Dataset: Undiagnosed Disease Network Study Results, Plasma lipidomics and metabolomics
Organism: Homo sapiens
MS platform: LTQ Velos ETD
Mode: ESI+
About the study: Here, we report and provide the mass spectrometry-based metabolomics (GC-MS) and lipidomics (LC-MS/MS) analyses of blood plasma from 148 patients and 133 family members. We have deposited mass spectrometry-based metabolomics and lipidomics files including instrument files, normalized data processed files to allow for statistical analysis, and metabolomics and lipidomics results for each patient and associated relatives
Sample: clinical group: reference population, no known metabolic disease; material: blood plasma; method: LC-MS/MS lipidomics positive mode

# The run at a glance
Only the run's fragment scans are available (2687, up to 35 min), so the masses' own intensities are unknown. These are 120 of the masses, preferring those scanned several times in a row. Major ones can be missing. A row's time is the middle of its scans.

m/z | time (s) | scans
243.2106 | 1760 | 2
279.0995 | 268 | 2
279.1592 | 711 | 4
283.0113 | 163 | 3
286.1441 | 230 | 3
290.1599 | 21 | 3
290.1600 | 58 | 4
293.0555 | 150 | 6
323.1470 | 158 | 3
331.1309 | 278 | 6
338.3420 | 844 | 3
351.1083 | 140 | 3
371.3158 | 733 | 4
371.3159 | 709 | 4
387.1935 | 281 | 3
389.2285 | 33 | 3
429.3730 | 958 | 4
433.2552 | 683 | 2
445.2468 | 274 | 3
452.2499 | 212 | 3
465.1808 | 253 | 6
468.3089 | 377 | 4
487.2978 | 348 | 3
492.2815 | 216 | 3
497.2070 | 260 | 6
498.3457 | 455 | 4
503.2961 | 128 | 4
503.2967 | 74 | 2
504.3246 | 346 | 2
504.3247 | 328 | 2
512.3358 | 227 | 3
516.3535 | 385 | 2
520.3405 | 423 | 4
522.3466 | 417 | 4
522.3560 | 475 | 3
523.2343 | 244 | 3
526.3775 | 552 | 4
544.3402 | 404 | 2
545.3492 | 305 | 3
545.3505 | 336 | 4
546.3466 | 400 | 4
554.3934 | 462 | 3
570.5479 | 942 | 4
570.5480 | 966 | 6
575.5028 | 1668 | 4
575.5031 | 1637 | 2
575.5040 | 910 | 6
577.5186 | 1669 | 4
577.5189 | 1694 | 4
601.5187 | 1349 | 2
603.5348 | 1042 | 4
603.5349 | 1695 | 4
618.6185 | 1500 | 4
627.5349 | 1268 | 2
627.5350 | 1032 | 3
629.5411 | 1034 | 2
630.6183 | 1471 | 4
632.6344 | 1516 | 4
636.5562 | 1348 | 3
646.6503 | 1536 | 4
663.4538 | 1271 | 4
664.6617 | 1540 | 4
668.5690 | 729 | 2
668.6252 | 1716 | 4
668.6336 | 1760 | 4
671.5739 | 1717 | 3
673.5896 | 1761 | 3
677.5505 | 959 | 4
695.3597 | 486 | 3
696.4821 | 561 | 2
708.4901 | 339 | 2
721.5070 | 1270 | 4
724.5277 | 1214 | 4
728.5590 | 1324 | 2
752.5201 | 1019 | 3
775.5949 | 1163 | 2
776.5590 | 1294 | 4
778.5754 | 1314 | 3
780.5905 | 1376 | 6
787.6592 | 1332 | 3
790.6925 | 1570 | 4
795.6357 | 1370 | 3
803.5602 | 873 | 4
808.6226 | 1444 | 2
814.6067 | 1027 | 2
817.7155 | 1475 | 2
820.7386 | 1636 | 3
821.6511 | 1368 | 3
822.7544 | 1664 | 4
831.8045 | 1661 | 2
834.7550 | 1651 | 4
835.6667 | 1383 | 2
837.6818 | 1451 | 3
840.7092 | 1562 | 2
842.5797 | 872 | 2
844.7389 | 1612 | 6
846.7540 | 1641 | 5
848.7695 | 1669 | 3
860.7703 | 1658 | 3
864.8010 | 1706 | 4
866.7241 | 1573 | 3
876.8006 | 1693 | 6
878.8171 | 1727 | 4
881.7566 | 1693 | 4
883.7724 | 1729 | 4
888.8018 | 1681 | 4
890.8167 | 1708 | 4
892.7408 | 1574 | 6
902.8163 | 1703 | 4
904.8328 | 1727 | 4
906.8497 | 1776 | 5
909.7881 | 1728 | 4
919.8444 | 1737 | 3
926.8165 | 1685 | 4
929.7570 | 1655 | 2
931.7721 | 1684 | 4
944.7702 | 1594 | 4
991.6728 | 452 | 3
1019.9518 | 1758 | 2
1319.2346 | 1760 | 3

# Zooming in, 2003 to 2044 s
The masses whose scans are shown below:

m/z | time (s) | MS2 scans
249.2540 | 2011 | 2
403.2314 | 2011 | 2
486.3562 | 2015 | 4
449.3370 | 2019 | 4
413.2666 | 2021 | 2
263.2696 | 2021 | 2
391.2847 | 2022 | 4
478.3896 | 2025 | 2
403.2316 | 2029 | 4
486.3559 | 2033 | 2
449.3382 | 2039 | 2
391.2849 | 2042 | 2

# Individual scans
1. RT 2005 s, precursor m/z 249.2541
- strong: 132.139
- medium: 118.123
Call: Small ions: 132.139 C7H18NO+, 118.123 C6H16NO+.

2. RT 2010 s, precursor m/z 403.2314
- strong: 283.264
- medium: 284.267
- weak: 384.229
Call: Tentative composition C20H35O8+. A better scan would help confirm this. Estimated probability 0.89.

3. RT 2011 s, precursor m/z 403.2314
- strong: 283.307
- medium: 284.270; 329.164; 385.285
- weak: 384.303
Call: Tentative composition C20H35O8+. A better scan would help confirm this. Much of the strong signal is not assigned to this ion.

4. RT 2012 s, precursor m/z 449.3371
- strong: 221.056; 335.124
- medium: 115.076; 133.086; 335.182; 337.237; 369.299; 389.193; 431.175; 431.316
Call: Tentative composition C26H45N2O4+. A better scan would help confirm this.

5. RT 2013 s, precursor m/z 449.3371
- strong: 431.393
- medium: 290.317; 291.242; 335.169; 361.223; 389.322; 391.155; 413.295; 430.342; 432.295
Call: Tentative composition C26H45N2O4+. A better scan would help confirm this. Much of the strong signal is not assigned to this ion.

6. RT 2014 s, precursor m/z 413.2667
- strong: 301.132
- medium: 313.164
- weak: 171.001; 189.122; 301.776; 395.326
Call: Tentative composition C24H38NaO4+. This ion alone may not settle the call.

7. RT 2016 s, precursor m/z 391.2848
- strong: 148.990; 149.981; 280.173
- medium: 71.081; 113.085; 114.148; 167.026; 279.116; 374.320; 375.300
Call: Ion formula C24H39O4+; adduct and structure open. A better scan would help confirm this. Much of the strong signal is not assigned to this ion.

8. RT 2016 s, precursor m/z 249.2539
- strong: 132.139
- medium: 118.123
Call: Small ions: 132.139 C7H18NO+, 118.123 C6H16NO+.

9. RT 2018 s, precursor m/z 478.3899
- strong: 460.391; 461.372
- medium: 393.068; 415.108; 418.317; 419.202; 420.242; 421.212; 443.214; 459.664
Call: Tentative composition C29H52NO4+. A better scan would help confirm this. Much of the strong signal is not assigned to this ion.

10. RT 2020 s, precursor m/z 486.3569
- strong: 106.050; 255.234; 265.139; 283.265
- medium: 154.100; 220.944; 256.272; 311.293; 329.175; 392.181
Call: Tentative composition C30H48NO4+. A better scan would help confirm this.

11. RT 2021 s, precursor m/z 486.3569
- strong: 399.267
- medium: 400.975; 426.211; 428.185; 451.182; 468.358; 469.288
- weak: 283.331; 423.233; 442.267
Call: Tentative composition C30H48NO4+. A better scan would help confirm this. Much of the strong signal is not assigned to this ion.

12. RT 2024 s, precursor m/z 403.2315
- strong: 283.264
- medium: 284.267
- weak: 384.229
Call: Tentative composition C20H35O8+. A better scan would help confirm this. Estimated probability 0.83.

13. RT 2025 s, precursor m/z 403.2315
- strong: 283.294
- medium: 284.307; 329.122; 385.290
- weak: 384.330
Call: Tentative composition C20H35O8+. A better scan would help confirm this. Much of the strong signal is not assigned to this ion.

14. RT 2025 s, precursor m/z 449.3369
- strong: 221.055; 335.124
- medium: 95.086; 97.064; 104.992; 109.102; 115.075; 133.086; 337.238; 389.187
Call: Tentative composition C26H45N2O4+. A better scan would help confirm this.

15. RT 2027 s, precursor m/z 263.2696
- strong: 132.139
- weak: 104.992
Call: Tentative composition C14H35N2O2+. Estimated probability 0.74.
Fragment ions: 132.139 C7H18NO+ (loss of C7H17NO)

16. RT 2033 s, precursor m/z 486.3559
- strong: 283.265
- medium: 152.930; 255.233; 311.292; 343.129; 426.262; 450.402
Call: Tentative composition C30H48NO4+. A better scan would help confirm this.

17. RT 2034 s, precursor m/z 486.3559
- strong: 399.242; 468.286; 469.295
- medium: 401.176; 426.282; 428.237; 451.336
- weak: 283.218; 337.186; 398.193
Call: Tentative composition C30H48NO4+. A better scan would help confirm this.

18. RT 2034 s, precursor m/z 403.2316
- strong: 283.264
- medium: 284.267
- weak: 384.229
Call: Tentative composition C20H35O8+. A better scan would help confirm this. Estimated probability 0.68.

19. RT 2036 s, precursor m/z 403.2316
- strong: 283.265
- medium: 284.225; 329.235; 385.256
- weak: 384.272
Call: Tentative composition C20H35O8+. A better scan would help confirm this. Estimated probability 0.75.

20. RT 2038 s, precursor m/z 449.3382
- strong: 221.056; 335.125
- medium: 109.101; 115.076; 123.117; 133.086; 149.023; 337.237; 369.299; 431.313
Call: Tentative composition C26H45N2O4+. A better scan would help confirm this.

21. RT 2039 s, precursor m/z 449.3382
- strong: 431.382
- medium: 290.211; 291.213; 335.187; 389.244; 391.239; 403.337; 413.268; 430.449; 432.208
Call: Tentative composition C26H45N2O4+. A better scan would help confirm this. Much of the strong signal is not assigned to this ion.

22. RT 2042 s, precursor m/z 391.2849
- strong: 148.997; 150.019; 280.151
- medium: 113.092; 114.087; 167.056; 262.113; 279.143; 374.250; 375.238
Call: Tentative composition C24H39O4+. A better scan would help confirm this. Much of the strong signal is not assigned to this ion.

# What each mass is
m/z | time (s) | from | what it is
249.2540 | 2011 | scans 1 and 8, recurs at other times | no label (perhaps background, or a peak's tail)
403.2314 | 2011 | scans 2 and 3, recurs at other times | tentatively C20H35O8+ (perhaps background, or a peak's tail)
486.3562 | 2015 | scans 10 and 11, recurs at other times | tentatively C30H48NO4+ (perhaps background, or a peak's tail)
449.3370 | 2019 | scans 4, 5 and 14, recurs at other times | tentatively C26H45N2O4+ (perhaps background, or a peak's tail)
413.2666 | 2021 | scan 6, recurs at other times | tentatively C24H38NaO4+ (perhaps background, or a peak's tail)
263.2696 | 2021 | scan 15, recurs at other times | tentatively C14H35N2O2+ (perhaps background, or a peak's tail)
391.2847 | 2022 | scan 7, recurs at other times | probably C24H39O4+ (the spectrum may be mixed) (perhaps background, or a peak's tail)
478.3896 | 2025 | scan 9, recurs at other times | tentatively C29H52NO4+ (the spectrum may be mixed) (perhaps background, or a peak's tail)
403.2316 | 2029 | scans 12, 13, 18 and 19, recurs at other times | tentatively C20H35O8+ (perhaps background, or a peak's tail)
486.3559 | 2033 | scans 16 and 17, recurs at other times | tentatively C30H48NO4+ (perhaps background, or a peak's tail)
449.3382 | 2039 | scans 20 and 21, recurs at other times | tentatively C26H45N2O4+ (perhaps background, or a peak's tail)
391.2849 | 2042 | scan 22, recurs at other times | tentatively C24H39O4+ (the spectrum may be mixed) (perhaps background, or a peak's tail)